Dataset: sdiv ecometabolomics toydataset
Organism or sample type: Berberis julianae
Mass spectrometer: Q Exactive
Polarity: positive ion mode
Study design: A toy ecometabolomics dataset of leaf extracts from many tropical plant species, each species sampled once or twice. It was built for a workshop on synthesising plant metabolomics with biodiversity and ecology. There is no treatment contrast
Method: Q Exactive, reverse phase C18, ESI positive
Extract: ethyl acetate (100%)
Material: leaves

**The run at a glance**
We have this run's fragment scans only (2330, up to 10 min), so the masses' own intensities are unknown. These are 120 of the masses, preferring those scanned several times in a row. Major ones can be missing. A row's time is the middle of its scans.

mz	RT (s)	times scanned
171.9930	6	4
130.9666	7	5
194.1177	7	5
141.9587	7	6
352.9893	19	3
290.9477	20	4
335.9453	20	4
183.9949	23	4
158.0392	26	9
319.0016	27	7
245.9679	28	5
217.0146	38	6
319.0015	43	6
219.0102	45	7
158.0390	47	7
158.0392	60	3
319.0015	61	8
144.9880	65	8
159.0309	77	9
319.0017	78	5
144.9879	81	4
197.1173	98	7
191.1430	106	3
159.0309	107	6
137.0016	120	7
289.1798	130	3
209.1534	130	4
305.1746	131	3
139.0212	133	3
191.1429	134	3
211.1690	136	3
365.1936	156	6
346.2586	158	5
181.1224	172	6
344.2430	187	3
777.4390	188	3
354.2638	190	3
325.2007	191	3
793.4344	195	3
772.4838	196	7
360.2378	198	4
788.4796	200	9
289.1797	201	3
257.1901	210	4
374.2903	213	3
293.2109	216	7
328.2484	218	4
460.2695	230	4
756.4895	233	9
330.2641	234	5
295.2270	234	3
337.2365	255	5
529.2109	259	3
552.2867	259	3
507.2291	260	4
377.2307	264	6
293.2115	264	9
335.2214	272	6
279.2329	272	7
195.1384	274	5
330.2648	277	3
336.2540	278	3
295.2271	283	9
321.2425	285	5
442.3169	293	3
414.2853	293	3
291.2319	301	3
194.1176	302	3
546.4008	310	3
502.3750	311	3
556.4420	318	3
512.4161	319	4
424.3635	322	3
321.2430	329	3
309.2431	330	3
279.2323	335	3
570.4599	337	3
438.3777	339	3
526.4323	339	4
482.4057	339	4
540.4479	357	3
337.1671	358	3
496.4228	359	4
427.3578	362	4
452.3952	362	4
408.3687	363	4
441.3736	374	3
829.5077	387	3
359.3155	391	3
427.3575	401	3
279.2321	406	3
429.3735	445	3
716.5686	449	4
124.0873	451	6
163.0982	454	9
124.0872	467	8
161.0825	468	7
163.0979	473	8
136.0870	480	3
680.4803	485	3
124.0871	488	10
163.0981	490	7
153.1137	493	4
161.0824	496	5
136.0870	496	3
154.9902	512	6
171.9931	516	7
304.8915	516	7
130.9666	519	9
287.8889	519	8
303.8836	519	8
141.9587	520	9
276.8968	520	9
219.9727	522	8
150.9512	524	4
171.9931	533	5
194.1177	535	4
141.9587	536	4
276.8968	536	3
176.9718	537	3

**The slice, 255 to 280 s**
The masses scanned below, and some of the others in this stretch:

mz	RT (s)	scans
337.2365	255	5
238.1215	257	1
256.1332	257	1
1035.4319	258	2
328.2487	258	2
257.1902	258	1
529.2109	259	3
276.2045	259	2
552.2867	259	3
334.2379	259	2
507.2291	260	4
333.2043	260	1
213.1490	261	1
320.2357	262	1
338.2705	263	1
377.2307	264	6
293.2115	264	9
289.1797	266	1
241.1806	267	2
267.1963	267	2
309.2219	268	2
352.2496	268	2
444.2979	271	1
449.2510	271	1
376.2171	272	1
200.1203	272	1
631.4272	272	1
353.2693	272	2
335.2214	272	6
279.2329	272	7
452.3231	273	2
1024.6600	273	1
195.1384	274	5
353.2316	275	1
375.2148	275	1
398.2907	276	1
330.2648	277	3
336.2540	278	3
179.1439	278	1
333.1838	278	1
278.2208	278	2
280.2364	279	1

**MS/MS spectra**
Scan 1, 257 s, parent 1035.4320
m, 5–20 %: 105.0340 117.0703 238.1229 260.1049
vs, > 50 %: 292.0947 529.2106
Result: The ion is C64H60N4NaO8+. Some main peaks are unassigned, so the spectrum may be mixed.

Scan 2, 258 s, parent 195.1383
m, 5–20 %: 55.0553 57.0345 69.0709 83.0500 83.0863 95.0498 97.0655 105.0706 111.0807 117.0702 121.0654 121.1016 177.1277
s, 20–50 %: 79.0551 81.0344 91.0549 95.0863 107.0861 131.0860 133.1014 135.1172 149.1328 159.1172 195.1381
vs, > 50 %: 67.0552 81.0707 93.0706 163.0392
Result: The ion is C12H19O2+.
Annotated peaks:
  m/z 55.0553 C4H7+
  m/z 57.0345 C3H5O+
  m/z 67.0552 C5H7+
  m/z 69.0709 C5H9+
  m/z 79.0551 C6H7+
  m/z 81.0344 C5H5O+
  m/z 81.0707 C6H9+
  m/z 83.0500 C5H7O+
  m/z 83.0863 C6H11+
  m/z 91.0549 C7H7+
  m/z 93.0706 C7H9+
  m/z 95.0498 C6H7O+
  m/z 95.0863 C7H11+
  m/z 97.0655 C6H9O+
  m/z 105.0706 C8H9+
  m/z 107.0861 C8H11+
  m/z 111.0807 C7H11O+
  m/z 117.0702 C9H9+
  m/z 121.0654 C8H9O+
  m/z 121.1016 C9H13+
  m/z 131.0860 C10H11+
  m/z 133.1014 C10H13+
  m/z 135.1172 C10H15+
  m/z 149.1328 C11H17+
  m/z 159.1172 C12H15+
  m/z 177.1277 C12H17O+
  m/z 195.1381 C12H19O2+ (precursor)

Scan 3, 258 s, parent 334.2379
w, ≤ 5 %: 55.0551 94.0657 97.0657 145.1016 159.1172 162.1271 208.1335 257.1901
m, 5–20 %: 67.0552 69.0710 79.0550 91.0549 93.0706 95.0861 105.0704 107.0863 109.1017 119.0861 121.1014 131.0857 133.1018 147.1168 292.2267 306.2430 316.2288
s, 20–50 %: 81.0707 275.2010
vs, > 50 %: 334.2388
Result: The ion is C20H32NO3+.
Annotated peaks:
  m/z 55.0551 C4H7+
  m/z 67.0552 C5H7+
  m/z 69.0710 C5H9+
  m/z 79.0550 C6H7+
  m/z 81.0707 C6H9+
  m/z 91.0549 C7H7+
  m/z 93.0706 C7H9+
  m/z 94.0657 C6H8N+
  m/z 95.0861 C7H11+
  m/z 97.0657 C6H9O+
  m/z 105.0704 C8H9+
  m/z 107.0863 C8H11+
  m/z 109.1017 C8H13+
  m/z 119.0861 C9H11+
  m/z 121.1014 C9H13+
  m/z 131.0857 C10H11+
  m/z 133.1018 C10H13+
  m/z 145.1016 C11H13+
  m/z 147.1168 C11H15+
  m/z 159.1172 C12H15+
  m/z 208.1335 C12H18NO2+
  m/z 257.1901 C18H25O+
  m/z 275.2010 C18H27O2+
  m/z 292.2267 C18H30NO2+
  m/z 306.2430 C19H32NO2+
  m/z 316.2288 C20H30NO2+
  m/z 334.2388 C20H32NO3+ (precursor)

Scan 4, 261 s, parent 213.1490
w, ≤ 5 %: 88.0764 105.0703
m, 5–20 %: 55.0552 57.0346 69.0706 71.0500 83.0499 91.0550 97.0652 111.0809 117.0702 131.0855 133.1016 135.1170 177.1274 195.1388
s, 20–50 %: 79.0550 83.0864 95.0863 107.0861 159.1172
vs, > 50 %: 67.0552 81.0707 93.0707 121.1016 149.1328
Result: The ion is C12H21O3+.
Annotated peaks:
  m/z 55.0552 C4H7+
  m/z 57.0346 C3H5O+
  m/z 67.0552 C5H7+
  m/z 69.0706 C5H9+
  m/z 71.0500 C4H7O+
  m/z 79.0550 C6H7+
  m/z 81.0707 C6H9+
  m/z 83.0499 C5H7O+
  m/z 83.0864 C6H11+
  m/z 91.0550 C7H7+
  m/z 93.0707 C7H9+
  m/z 95.0863 C7H11+
  m/z 97.0652 C6H9O+
  m/z 105.0703 C8H9+
  m/z 107.0861 C8H11+
  m/z 111.0809 C7H11O+
  m/z 117.0702 C9H9+
  m/z 121.1016 C9H13+
  m/z 131.0855 C10H11+
  m/z 133.1016 C10H13+
  m/z 135.1170 C10H15+
  m/z 149.1328 C11H17+
  m/z 159.1172 C12H15+
  m/z 177.1274 C12H17O+
  m/z 195.1388 C12H19O2+

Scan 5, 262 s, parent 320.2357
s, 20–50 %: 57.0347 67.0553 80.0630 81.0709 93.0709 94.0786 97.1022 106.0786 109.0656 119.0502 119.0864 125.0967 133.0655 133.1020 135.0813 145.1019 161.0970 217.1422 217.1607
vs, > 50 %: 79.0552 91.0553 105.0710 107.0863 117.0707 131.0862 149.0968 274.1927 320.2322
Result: Small ions: 149.0968 C10H13O+, 145.1019 C11H13+, 135.0813 C9H11O+, 133.1020 C10H13+, 131.0862 C10H11+, 125.0967 C8H13O+, 119.0864 C9H11+, 117.0707 C9H9+, 109.0656 C7H9O+, 107.0863 C8H11+, 105.0710 C8H9+, 97.1022 C7H13+, 93.0709 C7H9+, 91.0553 C7H7+, 81.0709 C6H9+, 79.0552 C6H7+, 67.0553 C5H7+. Formula: undetermined. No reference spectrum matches.

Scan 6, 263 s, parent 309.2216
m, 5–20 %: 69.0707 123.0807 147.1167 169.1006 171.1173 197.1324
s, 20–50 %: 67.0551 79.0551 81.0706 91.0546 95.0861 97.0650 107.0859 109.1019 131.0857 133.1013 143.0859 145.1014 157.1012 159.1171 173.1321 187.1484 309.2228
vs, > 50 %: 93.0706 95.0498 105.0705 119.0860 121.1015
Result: The ion is C22H29O+.
Annotated peaks:
  m/z 67.0551 C5H7+
  m/z 69.0707 C5H9+
  m/z 79.0551 C6H7+
  m/z 81.0706 C6H9+
  m/z 91.0546 C7H7+
  m/z 93.0706 C7H9+
  m/z 95.0498 C6H7O+
  m/z 95.0861 C7H11+
  m/z 97.0650 C6H9O+
  m/z 105.0705 C8H9+
  m/z 107.0859 C8H11+
  m/z 109.1019 C8H13+
  m/z 119.0860 C9H11+
  m/z 121.1015 C9H13+
  m/z 123.0807 C8H11O+
  m/z 131.0857 C10H11+
  m/z 133.1013 C10H13+
  m/z 143.0859 C11H11+
  m/z 145.1014 C11H13+
  m/z 147.1167 C11H15+
  m/z 157.1012 C12H13+
  m/z 159.1171 C12H15+
  m/z 171.1173 C13H15+
  m/z 173.1321 C13H17+
  m/z 187.1484 C14H19+
  m/z 197.1324 C15H17+
  m/z 309.2228 C22H29O+ (precursor)
Ranked candidates:
  CC(C=CC=C(C)C=CC1C(C)=CC(O)CC1(C)C)=CC=CC=O as [M+H-H2O]+ (19%)
  CC(C=CC=C(C)C=CC=CC1=C(C)C=CCC1(C)C)=CC=O as [M+H]+ (11%)
  2,6,11,15-tetramethyloctadeca-2,4,6,8,10,12,14,16-octaenal, CC=CC(C)=CC=CC(C)=CC=CC=C(C)C=CC=C(C)C=O as [M+H]+ (4%)
  other (66%)

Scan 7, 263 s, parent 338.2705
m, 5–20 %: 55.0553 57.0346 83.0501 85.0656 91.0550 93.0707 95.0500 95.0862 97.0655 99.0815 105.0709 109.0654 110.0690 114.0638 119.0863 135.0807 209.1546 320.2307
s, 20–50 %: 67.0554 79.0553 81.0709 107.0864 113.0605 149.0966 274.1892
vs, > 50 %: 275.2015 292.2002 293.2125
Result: Tentative composition C20H36NO3+.
Annotated peaks:
  m/z 55.0553 C4H7+
  m/z 57.0346 C3H5O+
  m/z 67.0554 C5H7+
  m/z 79.0553 C6H7+
  m/z 81.0709 C6H9+
  m/z 83.0501 C5H7O+
  m/z 85.0656 C5H9O+
  m/z 91.0550 C7H7+
  m/z 93.0707 C7H9+
  m/z 95.0500 C6H7O+
  m/z 95.0862 C7H11+
  m/z 97.0655 C6H9O+
  m/z 99.0815 C6H11O+
  m/z 105.0709 C8H9+
  m/z 107.0864 C8H11+
  m/z 109.0654 C7H9O+
  m/z 113.0605 C6H9O2+
  m/z 119.0863 C9H11+
  m/z 135.0807 C9H11O+
  m/z 149.0966 C10H13O+
  m/z 209.1546 C13H21O2+
  m/z 275.2015 C18H27O2+
  m/z 293.2125 C18H29O3+

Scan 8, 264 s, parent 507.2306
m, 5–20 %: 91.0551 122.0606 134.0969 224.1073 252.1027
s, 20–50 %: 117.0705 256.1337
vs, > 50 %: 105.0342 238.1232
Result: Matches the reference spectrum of Asperphenamate. Formula C32H30N2O4, ion [M+H]+, structure O=C(NC(COC(=O)C(Cc1ccccc1)NC(=O)c1ccccc1)Cc1ccccc1)c1ccccc1.
Annotated peaks:
  m/z 91.0551 C7H7+ benzyl/tropylium
  m/z 105.0342 C7H5O+ benzoyl
  m/z 117.0705 C9H9+
  m/z 122.0606 C7H8NO+
  m/z 134.0969 C9H12N+
  m/z 224.1073 C15H14NO+
  m/z 238.1232 C16H16NO+
  m/z 252.1027 C16H14NO2+
  m/z 256.1337 C16H18NO2+

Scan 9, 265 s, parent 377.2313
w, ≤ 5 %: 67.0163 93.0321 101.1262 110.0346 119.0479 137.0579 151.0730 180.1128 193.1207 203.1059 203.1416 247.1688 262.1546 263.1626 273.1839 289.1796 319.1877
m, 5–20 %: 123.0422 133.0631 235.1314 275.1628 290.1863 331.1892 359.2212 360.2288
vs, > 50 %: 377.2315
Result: C20H34NaO5+; most likely C20H34O5 as [M+Na]+. No structure assigned.
Annotated peaks:
  m/z 67.0163 C2H4NaO+
  m/z 93.0321 C4H6NaO+
  m/z 119.0479 C6H8NaO+
  m/z 123.0422 C5H8NaO2+
  m/z 133.0631 C7H10NaO+
  m/z 137.0579 C6H10NaO2+
  m/z 151.0730 C7H12NaO2+
  m/z 193.1207 C10H18NaO2+
  m/z 203.1059 C11H16NaO2+
  m/z 203.1416 C12H20NaO+
  m/z 235.1314 C12H20NaO3+
  m/z 263.1626 C14H24NaO3+
  m/z 273.1839 C16H26NaO2+
  m/z 275.1628 C15H24NaO3+
  m/z 319.1877 C17H28NaO4+
  m/z 331.1892 C18H28NaO4+
  m/z 359.2212 C20H32NaO4+
  m/z 360.2288 C20H33NaO4+•
  m/z 377.2315 C20H34NaO5+ (precursor)

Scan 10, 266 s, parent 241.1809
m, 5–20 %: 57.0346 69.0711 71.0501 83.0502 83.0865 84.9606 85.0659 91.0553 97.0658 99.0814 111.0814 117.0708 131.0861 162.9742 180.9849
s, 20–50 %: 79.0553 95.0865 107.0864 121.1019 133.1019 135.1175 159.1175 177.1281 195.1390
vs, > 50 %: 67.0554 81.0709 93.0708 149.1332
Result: A weak lead: FA 12:2;O ethyl ester, C14H24O3, [M+H]+.
Annotated peaks:
  m/z 57.0346 C3H5O+
  m/z 67.0554 C5H7+
  m/z 69.0711 C5H9+
  m/z 71.0501 C4H7O+
  m/z 79.0553 C6H7+
  m/z 81.0709 C6H9+
  m/z 83.0502 C5H7O+
  m/z 83.0865 C6H11+
  m/z 85.0659 C5H9O+
  m/z 91.0553 C7H7+
  m/z 93.0708 C7H9+
  m/z 95.0865 C7H11+
  m/z 97.0658 C6H9O+
  m/z 99.0814 C6H11O+
  m/z 107.0864 C8H11+
  m/z 111.0814 C7H11O+
  m/z 117.0708 C9H9+
  m/z 121.1019 C9H13+
  m/z 131.0861 C10H11+
  m/z 135.1175 C10H15+
  m/z 149.1332 C11H17+
  m/z 159.1175 C12H15+
  m/z 177.1281 C12H17O+
  m/z 195.1390 C12H19O2+

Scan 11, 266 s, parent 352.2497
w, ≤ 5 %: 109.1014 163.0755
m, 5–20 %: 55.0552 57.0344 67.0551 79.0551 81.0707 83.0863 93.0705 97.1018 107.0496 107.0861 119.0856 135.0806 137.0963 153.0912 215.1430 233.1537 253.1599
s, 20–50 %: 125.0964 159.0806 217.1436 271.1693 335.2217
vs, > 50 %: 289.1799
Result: C20H34NO4+; most likely C20H30O4 as [M+NH4]+. No structure assigned.
Annotated peaks:
  m/z 55.0552 C4H7+
  m/z 57.0344 C3H5O+
  m/z 67.0551 C5H7+
  m/z 79.0551 C6H7+
  m/z 81.0707 C6H9+
  m/z 83.0863 C6H11+
  m/z 93.0705 C7H9+
  m/z 97.1018 C7H13+
  m/z 107.0496 C7H7O+
  m/z 107.0861 C8H11+
  m/z 109.1014 C8H13+
  m/z 119.0856 C9H11+
  m/z 125.0964 C8H13O+
  m/z 135.0806 C9H11O+
  m/z 137.0963 C9H13O+
  m/z 153.0912 C9H13O2+
  m/z 159.0806 C11H11O+
  m/z 163.0755 C10H11O2+
  m/z 217.1436 C11H21O4+
  m/z 233.1537 C15H21O2+
  m/z 253.1599 C18H21O+
  m/z 271.1693 C18H23O2+
  m/z 289.1799 C18H25O3+
  m/z 335.2217 C20H31O4+

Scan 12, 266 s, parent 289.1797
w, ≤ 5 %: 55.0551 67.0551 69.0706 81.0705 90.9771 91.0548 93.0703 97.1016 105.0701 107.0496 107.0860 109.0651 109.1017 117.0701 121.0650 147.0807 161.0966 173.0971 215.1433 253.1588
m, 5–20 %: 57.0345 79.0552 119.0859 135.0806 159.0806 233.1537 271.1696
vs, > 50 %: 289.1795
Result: The ion is C18H25O3+.
Annotated peaks:
  m/z 55.0551 C4H7+
  m/z 57.0345 C3H5O+
  m/z 67.0551 C5H7+
  m/z 69.0706 C5H9+
  m/z 79.0552 C6H7+
  m/z 81.0705 C6H9+
  m/z 91.0548 C7H7+
  m/z 93.0703 C7H9+
  m/z 97.1016 C7H13+
  m/z 105.0701 C8H9+
  m/z 107.0496 C7H7O+
  m/z 107.0860 C8H11+
  m/z 109.0651 C7H9O+
  m/z 109.1017 C8H13+
  m/z 117.0701 C9H9+
  m/z 119.0859 C9H11+
  m/z 121.0650 C8H9O+
  m/z 135.0806 C9H11O+
  m/z 147.0807 C10H11O+
  m/z 159.0806 C11H11O+
  m/z 161.0966 C11H13O+
  m/z 173.0971 C12H13O+
  m/z 215.1433 C15H19O+
  m/z 233.1537 C15H21O2+
  m/z 253.1588 C18H21O+
  m/z 271.1696 C18H23O2+
  m/z 289.1795 C18H25O3+ (precursor)

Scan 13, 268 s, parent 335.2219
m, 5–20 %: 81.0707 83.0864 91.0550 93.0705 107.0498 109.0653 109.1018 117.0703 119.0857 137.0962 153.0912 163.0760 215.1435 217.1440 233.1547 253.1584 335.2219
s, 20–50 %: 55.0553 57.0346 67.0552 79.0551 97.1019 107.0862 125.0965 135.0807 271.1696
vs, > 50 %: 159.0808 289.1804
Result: Elutes with scan 11, and the two masses fit one molecule, C20H30O4, as [M+NH4]+ there and [M+H]+ here. A weak lead: FA 18:5;O2 ethyl ester, C20H30O4, [M+H]+.
Annotated peaks:
  m/z 55.0553 C4H7+
  m/z 57.0346 C3H5O+
  m/z 67.0552 C5H7+
  m/z 79.0551 C6H7+
  m/z 81.0707 C6H9+
  m/z 83.0864 C6H11+
  m/z 91.0550 C7H7+
  m/z 93.0705 C7H9+
  m/z 97.1019 C7H13+
  m/z 107.0498 C7H7O+
  m/z 107.0862 C8H11+
  m/z 109.0653 C7H9O+
  m/z 109.1018 C8H13+
  m/z 117.0703 C9H9+
  m/z 119.0857 C9H11+
  m/z 125.0965 C8H13O+
  m/z 135.0807 C9H11O+
  m/z 137.0962 C9H13O+
  m/z 153.0912 C9H13O2+
  m/z 159.0808 C11H11O+
  m/z 163.0760 C10H11O2+
  m/z 215.1435 C15H19O+
  m/z 217.1440 C11H21O4+
  m/z 233.1547 C15H21O2+
  m/z 253.1584 C18H21O+
  m/z 271.1696 C18H23O2+
  m/z 289.1804 C18H25O3+
  m/z 335.2219 C20H31O4+ (precursor)

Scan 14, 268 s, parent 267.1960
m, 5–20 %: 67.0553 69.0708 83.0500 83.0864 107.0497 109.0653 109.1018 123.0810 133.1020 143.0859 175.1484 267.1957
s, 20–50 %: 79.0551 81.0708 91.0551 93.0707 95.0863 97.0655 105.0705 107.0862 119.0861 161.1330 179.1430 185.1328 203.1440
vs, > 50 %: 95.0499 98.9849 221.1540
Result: The ion is C16H27O3+.
Annotated peaks:
  m/z 67.0553 C5H7+
  m/z 69.0708 C5H9+
  m/z 79.0551 C6H7+
  m/z 81.0708 C6H9+
  m/z 83.0500 C5H7O+
  m/z 83.0864 C6H11+
  m/z 91.0551 C7H7+
  m/z 93.0707 C7H9+
  m/z 95.0499 C6H7O+
  m/z 95.0863 C7H11+
  m/z 97.0655 C6H9O+
  m/z 105.0705 C8H9+
  m/z 107.0497 C7H7O+
  m/z 107.0862 C8H11+
  m/z 109.0653 C7H9O+
  m/z 109.1018 C8H13+
  m/z 119.0861 C9H11+
  m/z 123.0810 C8H11O+
  m/z 133.1020 C10H13+
  m/z 143.0859 C11H11+
  m/z 161.1330 C12H17+
  m/z 175.1484 C13H19+
  m/z 179.1430 C12H19O+
  m/z 185.1328 C14H17+
  m/z 203.1440 C14H19O+
  m/z 221.1540 C14H21O2+
  m/z 267.1957 C16H27O3+ (precursor)

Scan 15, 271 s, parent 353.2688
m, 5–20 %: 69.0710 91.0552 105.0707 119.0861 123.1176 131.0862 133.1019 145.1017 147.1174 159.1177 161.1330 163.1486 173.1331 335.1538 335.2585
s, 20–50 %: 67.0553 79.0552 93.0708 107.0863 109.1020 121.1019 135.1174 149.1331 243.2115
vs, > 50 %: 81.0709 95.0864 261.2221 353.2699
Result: The ion is C21H37O4+. Class: Fatty Acyls.
Annotated peaks:
  m/z 67.0553 C5H7+
  m/z 69.0710 C5H9+
  m/z 79.0552 C6H7+
  m/z 81.0709 C6H9+
  m/z 91.0552 C7H7+
  m/z 93.0708 C7H9+
  m/z 95.0864 C7H11+
  m/z 105.0707 C8H9+
  m/z 107.0863 C8H11+
  m/z 109.1020 C8H13+
  m/z 119.0861 C9H11+
  m/z 121.1019 C9H13+
  m/z 123.1176 C9H15+
  m/z 131.0862 C10H11+
  m/z 133.1019 C10H13+
  m/z 135.1174 C10H15+
  m/z 145.1017 C11H13+
  m/z 147.1174 C11H15+
  m/z 149.1331 C11H17+
  m/z 159.1177 C12H15+
  m/z 161.1330 C12H17+
  m/z 163.1486 C12H19+
  m/z 173.1331 C13H17+
  m/z 243.2115 C18H27+
  m/z 261.2221 C18H29O+
  m/z 335.2585 C21H35O3+
  m/z 353.2699 C21H37O4+ (precursor)

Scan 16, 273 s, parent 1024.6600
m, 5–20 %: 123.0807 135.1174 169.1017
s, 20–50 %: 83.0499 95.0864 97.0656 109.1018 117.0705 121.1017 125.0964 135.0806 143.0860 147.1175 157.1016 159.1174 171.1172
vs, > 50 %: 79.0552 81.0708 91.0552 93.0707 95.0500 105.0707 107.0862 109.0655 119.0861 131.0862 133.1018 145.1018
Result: Small ions: 171.1172 C13H15+, 169.1017 C13H13+, 159.1174 C12H15+, 157.1016 C12H13+, 147.1175 C11H15+, 145.1018 C11H13+, 143.0860 C11H11+, 135.1174 C10H15+, 133.1018 C10H13+, 131.0862 C10H11+, 121.1017 C9H13+, 119.0861 C9H11+, 117.0705 C9H9+, 109.1018 C8H13+, 109.0655 C7H9O+, 107.0862 C8H11+, 105.0707 C8H9+, 97.0656 C6H9O+, 95.0864 C7H11+, 95.0500 C6H7O+, 93.0707 C7H9+, 91.0552 C7H7+, 83.0499 C5H7O+, 81.0708 C6H9+, 79.0552 C6H7+. Formula: undetermined. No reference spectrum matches.

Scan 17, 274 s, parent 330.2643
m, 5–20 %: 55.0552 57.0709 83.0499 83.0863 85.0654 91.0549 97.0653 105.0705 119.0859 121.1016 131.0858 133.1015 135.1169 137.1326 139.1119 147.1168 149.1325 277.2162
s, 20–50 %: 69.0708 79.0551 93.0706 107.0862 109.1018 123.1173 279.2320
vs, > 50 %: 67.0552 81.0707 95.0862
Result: The ion is C18H36NO4+.
Annotated peaks:
  m/z 55.0552 C4H7+
  m/z 57.0709 C4H9+
  m/z 67.0552 C5H7+
  m/z 69.0708 C5H9+
  m/z 79.0551 C6H7+
  m/z 81.0707 C6H9+
  m/z 83.0499 C5H7O+
  m/z 83.0863 C6H11+
  m/z 85.0654 C5H9O+
  m/z 91.0549 C7H7+
  m/z 93.0706 C7H9+
  m/z 95.0862 C7H11+
  m/z 97.0653 C6H9O+
  m/z 105.0705 C8H9+
  m/z 107.0862 C8H11+
  m/z 109.1018 C8H13+
  m/z 119.0859 C9H11+
  m/z 121.1016 C9H13+
  m/z 123.1173 C9H15+
  m/z 131.0858 C10H11+
  m/z 133.1015 C10H13+
  m/z 135.1169 C10H15+
  m/z 137.1326 C10H17+
  m/z 139.1119 C9H15O+
  m/z 147.1168 C11H15+
  m/z 149.1325 C11H17+
  m/z 277.2162 C18H29O2+

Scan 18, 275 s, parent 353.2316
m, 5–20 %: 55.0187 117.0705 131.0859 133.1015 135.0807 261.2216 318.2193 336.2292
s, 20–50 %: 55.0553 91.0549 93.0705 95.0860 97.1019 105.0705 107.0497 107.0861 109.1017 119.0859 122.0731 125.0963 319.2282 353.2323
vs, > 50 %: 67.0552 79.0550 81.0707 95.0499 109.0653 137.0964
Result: The ion is C20H33O5+.
Annotated peaks:
  m/z 55.0187 C3H3O+
  m/z 55.0553 C4H7+
  m/z 67.0552 C5H7+
  m/z 79.0550 C6H7+
  m/z 81.0707 C6H9+
  m/z 91.0549 C7H7+
  m/z 93.0705 C7H9+
  m/z 95.0499 C6H7O+
  m/z 95.0860 C7H11+
  m/z 97.1019 C7H13+
  m/z 105.0705 C8H9+
  m/z 107.0497 C7H7O+
  m/z 107.0861 C8H11+
  m/z 109.0653 C7H9O+
  m/z 109.1017 C8H13+
  m/z 117.0705 C9H9+
  m/z 119.0859 C9H11+
  m/z 122.0731 C8H10O+•
  m/z 125.0963 C8H13O+
  m/z 131.0859 C10H11+
  m/z 133.1015 C10H13+
  m/z 135.0807 C9H11O+
  m/z 137.0964 C9H13O+
  m/z 261.2216 C18H29O+
  m/z 318.2193 C20H30O3+•
  m/z 336.2292 C20H32O4+•
  m/z 353.2323 C20H33O5+ (precursor)

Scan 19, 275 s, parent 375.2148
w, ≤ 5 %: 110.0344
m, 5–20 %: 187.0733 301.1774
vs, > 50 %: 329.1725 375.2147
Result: Tentative composition C20H32NaO5+.
Annotated peaks:
  m/z 187.0733 C10H12NaO2+
  m/z 301.1774 C17H26NaO3+
  m/z 329.1725 C18H26NaO4+
  m/z 375.2147 C20H32NaO5+ (precursor)

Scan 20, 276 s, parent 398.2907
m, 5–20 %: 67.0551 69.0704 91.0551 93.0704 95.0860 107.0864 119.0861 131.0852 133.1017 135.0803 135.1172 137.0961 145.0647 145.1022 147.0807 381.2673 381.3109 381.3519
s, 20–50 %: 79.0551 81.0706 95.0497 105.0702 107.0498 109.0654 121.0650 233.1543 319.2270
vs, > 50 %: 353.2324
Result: The ion is C22H40NO5+.
Annotated peaks:
  m/z 67.0551 C5H7+
  m/z 69.0704 C5H9+
  m/z 79.0551 C6H7+
  m/z 81.0706 C6H9+
  m/z 91.0551 C7H7+
  m/z 93.0704 C7H9+
  m/z 95.0497 C6H7O+
  m/z 95.0860 C7H11+
  m/z 105.0702 C8H9+
  m/z 107.0498 C7H7O+
  m/z 107.0864 C8H11+
  m/z 109.0654 C7H9O+
  m/z 119.0861 C9H11+
  m/z 121.0650 C8H9O+
  m/z 131.0852 C10H11+
  m/z 133.1017 C10H13+
  m/z 135.0803 C9H11O+
  m/z 135.1172 C10H15+
  m/z 137.0961 C9H13O+
  m/z 145.0647 C10H9O+
  m/z 145.1022 C11H13+
  m/z 147.0807 C10H11O+
  m/z 319.2270 C20H31O3+
  m/z 353.2324 C20H33O5+

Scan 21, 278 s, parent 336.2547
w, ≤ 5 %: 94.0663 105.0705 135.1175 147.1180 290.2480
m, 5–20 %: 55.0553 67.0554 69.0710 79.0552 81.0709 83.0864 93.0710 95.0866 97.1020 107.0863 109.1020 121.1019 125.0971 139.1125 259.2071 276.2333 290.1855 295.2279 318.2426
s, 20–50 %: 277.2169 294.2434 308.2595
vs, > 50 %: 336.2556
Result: The ion is C20H34NO3+.
Annotated peaks:
  m/z 55.0553 C4H7+
  m/z 67.0554 C5H7+
  m/z 69.0710 C5H9+
  m/z 79.0552 C6H7+
  m/z 81.0709 C6H9+
  m/z 83.0864 C6H11+
  m/z 93.0710 C7H9+
  m/z 94.0663 C6H8N+
  m/z 95.0866 C7H11+
  m/z 97.1020 C7H13+
  m/z 105.0705 C8H9+
  m/z 107.0863 C8H11+
  m/z 109.1020 C8H13+
  m/z 121.1019 C9H13+
  m/z 125.0971 C8H13O+
  m/z 135.1175 C10H15+
  m/z 139.1125 C9H15O+
  m/z 147.1180 C11H15+
  m/z 259.2071 C18H27O+
  m/z 276.2333 C18H30NO+
  m/z 277.2169 C18H29O2+
  m/z 290.2480 C19H32NO+
  m/z 294.2434 C18H32NO2+
  m/z 295.2279 C18H31O3+
  m/z 308.2595 C19H34NO2+
  m/z 318.2426 C20H32NO2+
  m/z 336.2556 C20H34NO3+ (precursor)

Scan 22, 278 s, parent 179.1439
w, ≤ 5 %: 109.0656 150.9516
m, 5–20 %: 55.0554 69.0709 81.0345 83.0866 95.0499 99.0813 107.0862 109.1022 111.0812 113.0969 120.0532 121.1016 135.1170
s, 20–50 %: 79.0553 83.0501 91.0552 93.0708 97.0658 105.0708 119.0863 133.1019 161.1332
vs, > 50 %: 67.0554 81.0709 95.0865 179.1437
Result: The ion is C12H19O+.
Annotated peaks:
  m/z 55.0554 C4H7+
  m/z 67.0554 C5H7+
  m/z 69.0709 C5H9+
  m/z 79.0553 C6H7+
  m/z 81.0345 C5H5O+
  m/z 81.0709 C6H9+
  m/z 83.0501 C5H7O+
  m/z 83.0866 C6H11+
  m/z 91.0552 C7H7+
  m/z 93.0708 C7H9+
  m/z 95.0499 C6H7O+
  m/z 95.0865 C7H11+
  m/z 97.0658 C6H9O+
  m/z 99.0813 C6H11O+
  m/z 105.0708 C8H9+
  m/z 107.0862 C8H11+
  m/z 109.0656 C7H9O+
  m/z 109.1022 C8H13+
  m/z 111.0812 C7H11O+
  m/z 113.0969 C7H13O+
  m/z 119.0863 C9H11+
  m/z 121.1016 C9H13+
  m/z 133.1019 C10H13+
  m/z 135.1170 C10H15+
  m/z 161.1332 C12H17+
  m/z 179.1437 C12H19O+ (precursor)

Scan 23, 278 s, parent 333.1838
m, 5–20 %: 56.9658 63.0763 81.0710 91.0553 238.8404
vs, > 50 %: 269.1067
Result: Small ions: 91.0553 C7H7+, 81.0710 C6H9+. Formula: undetermined. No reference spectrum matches.

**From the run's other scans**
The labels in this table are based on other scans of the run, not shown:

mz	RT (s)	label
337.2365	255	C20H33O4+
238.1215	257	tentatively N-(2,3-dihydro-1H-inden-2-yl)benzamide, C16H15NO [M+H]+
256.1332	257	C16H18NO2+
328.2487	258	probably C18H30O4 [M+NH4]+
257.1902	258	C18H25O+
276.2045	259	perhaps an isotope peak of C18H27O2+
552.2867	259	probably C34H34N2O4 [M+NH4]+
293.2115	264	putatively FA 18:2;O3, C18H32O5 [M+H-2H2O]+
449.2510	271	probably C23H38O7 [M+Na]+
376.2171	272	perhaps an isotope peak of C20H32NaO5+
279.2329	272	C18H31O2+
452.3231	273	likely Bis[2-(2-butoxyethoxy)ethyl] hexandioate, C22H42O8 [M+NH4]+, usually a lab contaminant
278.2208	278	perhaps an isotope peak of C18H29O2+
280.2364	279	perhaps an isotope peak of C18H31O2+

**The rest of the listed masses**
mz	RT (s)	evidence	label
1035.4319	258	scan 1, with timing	probably [2M+Na]+ of the molecule that gives 507.2291 (putatively Asperphenamate)
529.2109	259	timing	probably [M+Na]+ of the molecule that gives 507.2291 (putatively Asperphenamate)
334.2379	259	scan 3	C20H32NO3+
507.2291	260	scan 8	putatively Asperphenamate, C32H30N2O4 [M+H]+
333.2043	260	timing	probably [M+Na]+ of the molecule that gives 328.2487 (C18H30O4)
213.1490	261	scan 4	C12H21O3+
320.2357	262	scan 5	unknown
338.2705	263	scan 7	tentatively C20H36NO3+
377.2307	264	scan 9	probably C20H34O5 [M+Na]+
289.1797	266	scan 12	C18H25O3+
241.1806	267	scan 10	tentatively FA 12:2;O ethyl ester, C14H24O3 [M+H]+
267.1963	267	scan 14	C16H27O3+
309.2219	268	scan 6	C22H29O+
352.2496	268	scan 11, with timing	probably [M+NH4]+ of the molecule that gives 335.2214 (tentatively FA 18:5;O2 ethyl ester)
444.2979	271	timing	probably [M+NH4]+ of the molecule that gives 449.2510 (C23H38O7)
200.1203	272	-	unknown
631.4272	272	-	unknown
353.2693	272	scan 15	C21H37O4+
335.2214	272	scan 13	tentatively FA 18:5;O2 ethyl ester, C20H30O4 [M+H]+
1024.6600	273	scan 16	unknown
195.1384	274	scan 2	C12H19O2+
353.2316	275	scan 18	C20H33O5+
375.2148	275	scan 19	tentatively C20H32NaO5+
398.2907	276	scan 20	C22H40NO5+
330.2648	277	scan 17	C18H36NO4+
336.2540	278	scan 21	C20H34NO3+
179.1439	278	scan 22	C12H19O+
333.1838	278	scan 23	unknown

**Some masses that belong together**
- At 258 s, 2 masses probably come from one molecule, C18H30O4: 328.2487 [M+NH4]+ and 333.2043 [M+Na]+.
- At 260 s, 3 masses probably come from one molecule, putatively Asperphenamate (C32H30N2O4): 507.2291 [M+H]+, 529.2109 [M+Na]+ and 1035.4319 [2M+Na]+.
- At 271 s, 2 masses probably come from one molecule, C23H38O7: 449.2510 [M+Na]+ and 444.2979 [M+NH4]+.
- At 272 s, 2 masses probably come from one molecule, tentatively FA 18:5;O2 ethyl ester (C20H30O4): 335.2214 [M+H]+ and 352.2496 [M+NH4]+.